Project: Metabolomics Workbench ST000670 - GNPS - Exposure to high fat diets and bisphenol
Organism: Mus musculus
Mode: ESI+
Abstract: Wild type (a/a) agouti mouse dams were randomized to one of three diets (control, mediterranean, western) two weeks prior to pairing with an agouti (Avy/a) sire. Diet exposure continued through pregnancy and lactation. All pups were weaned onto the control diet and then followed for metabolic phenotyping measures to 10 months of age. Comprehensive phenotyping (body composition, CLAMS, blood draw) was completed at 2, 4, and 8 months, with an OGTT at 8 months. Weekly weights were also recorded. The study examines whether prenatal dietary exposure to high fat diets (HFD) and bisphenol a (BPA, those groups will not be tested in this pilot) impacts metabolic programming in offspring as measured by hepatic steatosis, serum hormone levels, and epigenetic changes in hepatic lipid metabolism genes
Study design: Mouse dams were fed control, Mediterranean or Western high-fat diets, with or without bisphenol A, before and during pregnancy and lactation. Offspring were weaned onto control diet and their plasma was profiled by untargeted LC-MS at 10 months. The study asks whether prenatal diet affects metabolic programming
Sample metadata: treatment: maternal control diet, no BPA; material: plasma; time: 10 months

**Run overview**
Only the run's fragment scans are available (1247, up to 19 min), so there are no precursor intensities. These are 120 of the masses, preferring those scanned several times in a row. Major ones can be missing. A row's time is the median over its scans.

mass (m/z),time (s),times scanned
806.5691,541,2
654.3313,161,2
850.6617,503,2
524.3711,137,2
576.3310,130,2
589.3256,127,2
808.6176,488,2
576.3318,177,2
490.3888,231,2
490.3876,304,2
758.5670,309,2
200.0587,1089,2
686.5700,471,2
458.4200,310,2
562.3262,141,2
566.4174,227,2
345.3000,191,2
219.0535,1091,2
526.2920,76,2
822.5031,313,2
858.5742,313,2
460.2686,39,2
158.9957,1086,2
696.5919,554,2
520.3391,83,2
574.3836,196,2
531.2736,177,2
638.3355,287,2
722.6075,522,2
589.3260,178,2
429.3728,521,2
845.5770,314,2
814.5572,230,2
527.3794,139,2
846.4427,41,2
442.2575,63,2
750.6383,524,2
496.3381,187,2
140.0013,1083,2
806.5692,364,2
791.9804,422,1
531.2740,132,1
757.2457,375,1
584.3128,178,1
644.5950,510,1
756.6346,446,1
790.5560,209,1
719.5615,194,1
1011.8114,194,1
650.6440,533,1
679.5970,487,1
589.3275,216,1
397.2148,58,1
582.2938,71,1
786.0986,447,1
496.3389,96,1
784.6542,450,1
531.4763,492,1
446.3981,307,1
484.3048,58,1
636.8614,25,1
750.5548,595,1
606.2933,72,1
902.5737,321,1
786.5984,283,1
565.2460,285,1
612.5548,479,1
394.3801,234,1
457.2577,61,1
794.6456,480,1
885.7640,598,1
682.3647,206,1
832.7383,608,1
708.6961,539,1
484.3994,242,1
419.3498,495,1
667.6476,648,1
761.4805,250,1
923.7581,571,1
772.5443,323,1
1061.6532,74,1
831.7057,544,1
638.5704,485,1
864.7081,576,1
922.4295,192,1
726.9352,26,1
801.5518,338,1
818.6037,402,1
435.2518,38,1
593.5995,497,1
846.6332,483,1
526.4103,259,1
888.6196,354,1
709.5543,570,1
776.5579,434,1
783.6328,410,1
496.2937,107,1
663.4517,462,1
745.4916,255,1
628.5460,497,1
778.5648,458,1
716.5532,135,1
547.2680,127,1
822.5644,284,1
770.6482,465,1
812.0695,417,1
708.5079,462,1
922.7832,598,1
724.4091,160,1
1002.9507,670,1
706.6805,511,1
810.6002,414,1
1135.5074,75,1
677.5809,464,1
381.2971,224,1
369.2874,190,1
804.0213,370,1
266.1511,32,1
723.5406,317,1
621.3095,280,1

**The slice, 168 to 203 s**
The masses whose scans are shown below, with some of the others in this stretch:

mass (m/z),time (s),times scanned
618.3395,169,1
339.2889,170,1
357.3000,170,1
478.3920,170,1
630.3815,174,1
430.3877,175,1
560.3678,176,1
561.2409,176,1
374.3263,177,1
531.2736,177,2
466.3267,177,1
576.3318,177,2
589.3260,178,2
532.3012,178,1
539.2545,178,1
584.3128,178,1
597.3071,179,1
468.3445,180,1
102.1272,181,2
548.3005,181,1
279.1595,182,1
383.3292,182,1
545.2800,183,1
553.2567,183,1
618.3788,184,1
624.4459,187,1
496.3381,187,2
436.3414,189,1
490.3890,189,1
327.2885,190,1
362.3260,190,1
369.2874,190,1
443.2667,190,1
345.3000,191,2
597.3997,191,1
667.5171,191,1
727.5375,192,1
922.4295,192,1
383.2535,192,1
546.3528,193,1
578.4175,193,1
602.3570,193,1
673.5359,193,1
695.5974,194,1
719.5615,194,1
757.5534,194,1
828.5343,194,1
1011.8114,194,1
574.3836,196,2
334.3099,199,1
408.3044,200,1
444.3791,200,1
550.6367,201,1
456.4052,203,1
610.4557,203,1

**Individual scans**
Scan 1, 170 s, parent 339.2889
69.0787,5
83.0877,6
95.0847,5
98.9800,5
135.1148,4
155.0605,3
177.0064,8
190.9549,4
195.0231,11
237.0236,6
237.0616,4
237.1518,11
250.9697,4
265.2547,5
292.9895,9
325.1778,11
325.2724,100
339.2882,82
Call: Tentative composition C21H39O3+.
Ranked candidates for C21H38O3 [M+H]+: 7% Glycidyl oleate, CCCCCCCCC=CCCCCCCCC(=O)OCC1CO1; 93% none of these
Peaks: 95.0847 = C7H11+; 265.2547 = C18H33O+ (C3H6O2 lost); 325.2724 = C20H37O3+ (CH2 lost); 339.2882 = C21H39O3+ precursor

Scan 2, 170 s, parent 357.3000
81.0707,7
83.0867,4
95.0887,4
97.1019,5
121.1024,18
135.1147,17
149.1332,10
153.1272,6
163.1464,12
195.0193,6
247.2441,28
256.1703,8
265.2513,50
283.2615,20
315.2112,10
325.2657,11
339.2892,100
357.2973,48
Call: Ion formula C21H41O4+; adduct and structure open. Class: Glycerolipids.
Peaks: 81.0707 = C6H9+; 83.0867 = C6H11+; 97.1019 = C7H13+; 121.1024 = C9H13+; 149.1332 = C11H17+; 153.1272 = C10H17O+; 247.2441 = C18H31+; 265.2513 = C18H33O+ (C3H8O3 lost); 283.2615 = C18H35O2+ (C3H6O2 lost); 339.2892 = C21H39O3+ (H2O lost); 357.2973 = C21H41O4+ precursor

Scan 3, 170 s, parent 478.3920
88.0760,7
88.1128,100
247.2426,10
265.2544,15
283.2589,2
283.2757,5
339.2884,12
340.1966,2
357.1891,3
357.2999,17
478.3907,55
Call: Tentative composition C29H52NO4+. A better scan would help confirm this.
Peaks: 88.0760 = C4H10NO+; 88.1128 = C5H14N+; 247.2426 = C18H31+; 265.2544 = C18H33O+; 339.2884 = C21H39O3+ (C8H13NO lost); 357.2999 = C21H41O4+ (C8H11N lost); 478.3907 = C29H52NO4+ precursor

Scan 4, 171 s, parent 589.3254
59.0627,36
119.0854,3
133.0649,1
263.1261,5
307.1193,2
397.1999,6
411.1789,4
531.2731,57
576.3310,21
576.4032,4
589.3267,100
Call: Tentative composition C35H45N2O6+. This ion alone may not settle the call.
Peaks: 119.0854 = C9H11+; 397.1999 = C24H29O5+ (C11H16N2O lost); 411.1789 = C24H27O6+ (C11H18N2 lost); 531.2731 = C33H39O6+ (C2H6N2 lost); 589.3267 = C35H45N2O6+ precursor

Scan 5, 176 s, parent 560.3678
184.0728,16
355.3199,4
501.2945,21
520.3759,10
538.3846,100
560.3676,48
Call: Ion formula C27H56NNaO7P+; adduct and structure open. Some main peaks are unassigned, so the spectrum may be mixed.

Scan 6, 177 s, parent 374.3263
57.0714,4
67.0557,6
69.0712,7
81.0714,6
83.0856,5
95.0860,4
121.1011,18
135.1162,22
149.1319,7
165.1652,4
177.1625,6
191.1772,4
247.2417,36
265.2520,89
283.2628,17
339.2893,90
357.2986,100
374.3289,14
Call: Ion formula C21H44NO4+; adduct and structure open. Class: Glycerolipids.
Peaks: 83.0856 = C6H11+; 95.0860 = C7H11+; 121.1011 = C9H13+; 135.1162 = C10H15+; 149.1319 = C11H17+; 247.2417 = C18H31+; 265.2520 = C18H33O+; 283.2628 = C18H35O2+ (C3H9NO2 lost); 339.2893 = C21H39O3+ (H2O + NH3 lost); 357.2986 = C21H41O4+ (NH3 lost); 374.3289 = C21H44NO4+ precursor

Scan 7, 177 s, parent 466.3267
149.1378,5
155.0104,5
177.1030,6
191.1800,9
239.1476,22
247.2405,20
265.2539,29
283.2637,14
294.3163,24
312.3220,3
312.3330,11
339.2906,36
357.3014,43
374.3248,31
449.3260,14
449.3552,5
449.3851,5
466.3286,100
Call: Ion C23H49NO6P+, likely [M+H]+ of C23H48NO6P; structure open. A better scan would help confirm this.
Peaks: 155.0104 = C3H8O5P+; 191.1800 = C14H23+; 247.2405 = C18H31+; 265.2539 = C18H33O+; 283.2637 = C18H35O2+ (C5H14NO4P lost); 294.3163 = C20H40N+ (C3H9O6P lost); 339.2906 = C21H39O3+; 466.3286 = C23H49NO6P+ precursor

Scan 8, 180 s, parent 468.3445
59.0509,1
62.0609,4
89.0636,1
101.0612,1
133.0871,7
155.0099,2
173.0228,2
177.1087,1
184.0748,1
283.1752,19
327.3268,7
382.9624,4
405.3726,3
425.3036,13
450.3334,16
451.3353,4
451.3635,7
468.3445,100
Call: Ion formula C23H51NO6P+; adduct and structure open. Class: Glycerophospholipids.
Peaks: 62.0609 = C2H8NO+; 155.0099 = C3H8O5P+; 327.3268 = C21H43O2+ (C2H8NO4P lost); 425.3036 = C21H46O6P+ (C2H5N lost); 450.3334 = C23H49NO5P+ (H2O lost); 468.3445 = C23H51NO6P+ precursor

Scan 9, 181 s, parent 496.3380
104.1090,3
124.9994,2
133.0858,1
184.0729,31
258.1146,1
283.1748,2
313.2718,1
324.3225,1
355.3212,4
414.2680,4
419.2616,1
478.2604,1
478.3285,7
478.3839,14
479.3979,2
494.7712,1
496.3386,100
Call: Ion formula C24H51NO7P+; adduct and structure open. Class: Glycerophospholipids.
Peaks: 124.9994 = C2H6O4P+; 184.0729 = C5H15NO4P+; 313.2718 = C19H37O3+ (C5H14NO4P lost); 355.3212 = C22H43O3+ (C2H8NO4P lost); 478.3285 = C24H49NO6P+ (H2O lost); 496.3386 = C24H51NO7P+ precursor

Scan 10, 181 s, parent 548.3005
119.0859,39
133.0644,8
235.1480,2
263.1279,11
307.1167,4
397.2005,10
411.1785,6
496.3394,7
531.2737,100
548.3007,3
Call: Ion C33H42NO6+, likely [M+NH4]+ of C33H38O6; structure open.
Peaks: 119.0859 = C9H11+; 133.0644 = C9H9O+; 263.1279 = C15H19O4+; 397.2005 = C24H29O5+ (C9H13NO lost); 411.1785 = C24H27O6+ (C9H15N lost); 531.2737 = C33H39O6+ (NH3 lost); 548.3007 = C33H42NO6+ precursor

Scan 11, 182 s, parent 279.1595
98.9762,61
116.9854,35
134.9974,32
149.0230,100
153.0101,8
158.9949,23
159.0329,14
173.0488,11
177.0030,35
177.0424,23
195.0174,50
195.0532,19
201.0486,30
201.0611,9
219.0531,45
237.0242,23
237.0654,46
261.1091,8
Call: Ion C16H23O4+, likely [M+H]+ of C16H22O4; structure open. Some main peaks are unassigned, so the spectrum may be mixed.

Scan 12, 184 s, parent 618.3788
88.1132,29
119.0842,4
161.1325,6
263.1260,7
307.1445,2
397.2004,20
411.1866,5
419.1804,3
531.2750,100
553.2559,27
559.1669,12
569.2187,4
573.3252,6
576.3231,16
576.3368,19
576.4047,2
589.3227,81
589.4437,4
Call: Fragments with one fitting formula: 161.1325 C12H17+, 88.1132 C5H14N+.

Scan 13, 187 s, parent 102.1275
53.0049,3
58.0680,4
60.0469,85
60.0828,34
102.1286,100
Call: Tentative composition C6H16N+.

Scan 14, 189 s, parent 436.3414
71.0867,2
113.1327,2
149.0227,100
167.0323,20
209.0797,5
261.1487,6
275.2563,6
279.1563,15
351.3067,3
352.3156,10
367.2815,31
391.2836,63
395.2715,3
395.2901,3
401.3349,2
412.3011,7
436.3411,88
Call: Ion C26H46NO4+, likely [M+NH4]+ of C26H42O4; structure open. Class: Benzene and substituted derivatives. A better scan would help confirm this.
Peaks: 149.0227 = C8H5O3+; 209.0797 = C11H13O4+; 275.2563 = C16H35O3+ (C10H11NO lost); 391.2836 = C24H39O4+ (C2H7N lost); 436.3411 = C26H46NO4+ precursor

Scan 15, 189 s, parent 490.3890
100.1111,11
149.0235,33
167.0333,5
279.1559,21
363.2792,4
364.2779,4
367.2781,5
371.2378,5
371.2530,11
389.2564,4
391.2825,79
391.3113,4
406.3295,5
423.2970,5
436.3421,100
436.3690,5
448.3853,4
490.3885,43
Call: Tentative composition C30H52NO4+.
Peaks: 100.1111 = C6H14N+; 149.0235 = C8H5O3+; 167.0333 = C8H7O4+; 391.2825 = C24H39O4+ (C6H13N lost); 406.3295 = C25H44NO3+ (C5H8O lost); 436.3421 = C26H46NO4+ (C4H6 lost); 490.3885 = C30H52NO4+ precursor

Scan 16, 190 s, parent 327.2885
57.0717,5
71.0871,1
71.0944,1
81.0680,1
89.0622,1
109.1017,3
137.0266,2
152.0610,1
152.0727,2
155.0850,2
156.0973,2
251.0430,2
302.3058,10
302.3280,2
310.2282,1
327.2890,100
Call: Tentative composition C20H39O3+. A better scan would help confirm this.

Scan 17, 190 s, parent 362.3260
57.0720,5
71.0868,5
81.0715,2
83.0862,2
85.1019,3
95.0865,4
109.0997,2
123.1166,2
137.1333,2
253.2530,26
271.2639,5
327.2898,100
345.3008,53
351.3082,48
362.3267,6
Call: Probably MG 17:0, C20H40O4, as [M+NH4]+.
Peaks: 253.2530 = C17H33O+; 271.2639 = C17H35O2+ (C3H9NO2 lost); 327.2898 = C20H39O3+ (H2O + NH3 lost); 345.3008 = C20H41O4+ (NH3 lost); 362.3267 = C20H44NO4+ precursor

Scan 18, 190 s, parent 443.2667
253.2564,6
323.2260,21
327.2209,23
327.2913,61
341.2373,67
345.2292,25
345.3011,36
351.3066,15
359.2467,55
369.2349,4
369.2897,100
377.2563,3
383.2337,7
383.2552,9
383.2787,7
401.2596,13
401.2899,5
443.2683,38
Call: Tentative composition C25H41NaO3P+. May be an in-source fragment.

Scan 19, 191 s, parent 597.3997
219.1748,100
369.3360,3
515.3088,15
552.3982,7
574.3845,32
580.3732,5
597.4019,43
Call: Tentative composition C34H53N4O5+.
Ranked candidates for C34H49N3O5 [M+NH4]+: 50% Cn1c(=O)n(Cc2cc(C(C)(C)C)c(O)c(C(C)(C)C)c2)c(=O)n(Cc2cc(C(C)(C)C)c(O)c(C(C)(C)C)c2)c1=O; 50% none of these
Peaks: 219.1748 = C15H23O+; 580.3732 = C34H50N3O5+ (NH3 lost); 597.4019 = C34H53N4O5+ precursor

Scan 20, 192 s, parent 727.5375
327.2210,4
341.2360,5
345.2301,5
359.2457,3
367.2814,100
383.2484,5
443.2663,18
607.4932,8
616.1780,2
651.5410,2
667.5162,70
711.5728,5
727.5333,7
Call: Tentative formulas, best first: C40H76N2O7P+ 0.16. Neutral losses: C2H4O2 to 667.5162.

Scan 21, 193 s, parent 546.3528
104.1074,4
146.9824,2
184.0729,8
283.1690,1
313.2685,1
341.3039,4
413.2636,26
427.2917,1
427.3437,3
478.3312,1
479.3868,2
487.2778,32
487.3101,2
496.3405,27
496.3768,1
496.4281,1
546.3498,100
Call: A weak lead: LPC 18:0, C26H54NO7P, [M+Na]+.
Peaks: 104.1074 = C5H14NO+; 146.9824 = C2H5NaO4P+; 341.3039 = C21H41O3+; 487.2778 = C23H45NaO7P+ (C3H9N lost); 496.3405 = C24H51NO7P+ (C2H3Na lost); 546.3498 = C26H54NNaO7P+ precursor

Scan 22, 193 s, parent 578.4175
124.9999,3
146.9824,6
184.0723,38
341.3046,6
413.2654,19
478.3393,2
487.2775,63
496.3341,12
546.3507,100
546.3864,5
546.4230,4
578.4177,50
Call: Tentative composition C30H61NO7P+. Some main peaks are unassigned, so the spectrum may be mixed.

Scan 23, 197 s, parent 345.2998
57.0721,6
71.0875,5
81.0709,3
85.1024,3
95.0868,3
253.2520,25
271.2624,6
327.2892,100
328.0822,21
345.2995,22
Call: Elutes with scan 17, and together they fit one molecule, C20H40O4, as [M+NH4]+ there and [M+H]+ here. A weak lead: MG 17:0, C20H40O4, [M+H]+.
Peaks: 253.2520 = C17H33O+ (C3H8O3 lost); 271.2624 = C17H35O2+ (C3H6O2 lost); 327.2892 = C20H39O3+ (H2O lost); 345.2995 = C20H41O4+ precursor

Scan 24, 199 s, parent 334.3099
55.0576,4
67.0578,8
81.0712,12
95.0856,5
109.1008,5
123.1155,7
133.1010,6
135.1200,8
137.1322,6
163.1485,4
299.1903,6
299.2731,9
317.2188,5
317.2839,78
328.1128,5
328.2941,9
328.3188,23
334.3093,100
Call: Ion formula C22H40NO+; adduct and structure open.
Peaks: 81.0712 = C6H9+; 95.0856 = C7H11+; 109.1008 = C8H13+; 133.1010 = C10H13+; 137.1322 = C10H17+ (C12H23NO lost); 163.1485 = C12H19+ (C10H21NO lost); 299.2731 = C22H35+ (H2O + NH3 lost); 317.2839 = C22H37O+ (NH3 lost); 334.3093 = C22H40NO+ precursor

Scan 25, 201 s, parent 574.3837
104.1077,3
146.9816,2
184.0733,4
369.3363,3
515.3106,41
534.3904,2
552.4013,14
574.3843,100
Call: Ion C28H58NNaO7P+, likely [M+Na]+ of C28H58NO7P; structure open. Class: Glycerophospholipids.
Peaks: 104.1077 = C5H14NO+; 369.3363 = C23H45O3+; 515.3106 = C25H49NaO7P+ (C3H9N lost); 574.3843 = C28H58NNaO7P+ precursor

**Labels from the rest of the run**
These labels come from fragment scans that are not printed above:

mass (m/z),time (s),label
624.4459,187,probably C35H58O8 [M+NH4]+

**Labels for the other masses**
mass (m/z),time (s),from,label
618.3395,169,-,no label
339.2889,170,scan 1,tentatively C21H39O3+
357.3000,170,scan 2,C21H41O4+
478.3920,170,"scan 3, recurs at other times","tentatively C29H52NO4+ (perhaps background, or a peak's tail)"
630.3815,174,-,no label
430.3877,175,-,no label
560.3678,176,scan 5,probably C27H56NNaO7P+ (the spectrum may be mixed)
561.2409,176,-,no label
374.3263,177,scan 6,C21H44NO4+
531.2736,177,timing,probably [M+H]+ of the molecule that gives 548.3005 (C33H38O6)
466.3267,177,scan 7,probably C23H48NO6P [M+H]+
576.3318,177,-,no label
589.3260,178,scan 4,tentatively C35H45N2O6+
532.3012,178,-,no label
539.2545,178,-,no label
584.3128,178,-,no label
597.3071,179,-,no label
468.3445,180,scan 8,C23H51NO6P+
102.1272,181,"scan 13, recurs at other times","tentatively C6H16N+ (perhaps background, or a peak's tail)"
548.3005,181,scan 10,probably C33H38O6 [M+NH4]+
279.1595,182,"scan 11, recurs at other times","probably C16H22O4 [M+H]+ (the spectrum may be mixed) (perhaps background, or a peak's tail)"
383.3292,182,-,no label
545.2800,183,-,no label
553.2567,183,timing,probably [M+Na]+ of the molecule that gives 548.3005 (C33H38O6)
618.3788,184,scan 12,no label
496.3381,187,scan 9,C24H51NO7P+
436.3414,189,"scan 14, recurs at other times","probably C26H42O4 [M+NH4]+ (perhaps background, or a peak's tail)"
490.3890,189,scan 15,tentatively C30H52NO4+
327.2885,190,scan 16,tentatively C20H39O3+
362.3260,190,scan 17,"likely MG 17:0, C20H40O4 [M+NH4]+"
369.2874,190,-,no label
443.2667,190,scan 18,tentatively C25H41NaO3P+
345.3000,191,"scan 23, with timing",probably [M+H]+ of the molecule that gives 362.3260 (likely MG 17:0)
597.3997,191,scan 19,tentatively C34H53N4O5+
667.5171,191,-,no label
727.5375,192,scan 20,no label
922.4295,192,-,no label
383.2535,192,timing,probably [M+K]+ of the molecule that gives 362.3260 (likely MG 17:0)
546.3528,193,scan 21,"tentatively LPC 18:0, C26H54NO7P [M+Na]+"
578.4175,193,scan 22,tentatively C30H61NO7P+ (the spectrum may be mixed)
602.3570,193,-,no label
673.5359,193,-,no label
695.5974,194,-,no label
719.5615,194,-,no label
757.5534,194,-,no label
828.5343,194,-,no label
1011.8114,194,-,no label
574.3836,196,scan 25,probably C28H58NO7P [M+Na]+
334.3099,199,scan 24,C22H40NO+
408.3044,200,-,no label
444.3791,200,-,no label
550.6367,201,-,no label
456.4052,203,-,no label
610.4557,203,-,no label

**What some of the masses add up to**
- At 181 s, 3 masses probably come from one molecule, C33H38O6: 548.3005 [M+NH4]+, 531.2736 [M+H]+ and 553.2567 [M+Na]+.
- At 190 s, 3 masses probably come from one molecule, likely MG 17:0 (C20H40O4): 362.3260 [M+NH4]+, 345.3000 [M+H]+ and 383.2535 [M+K]+.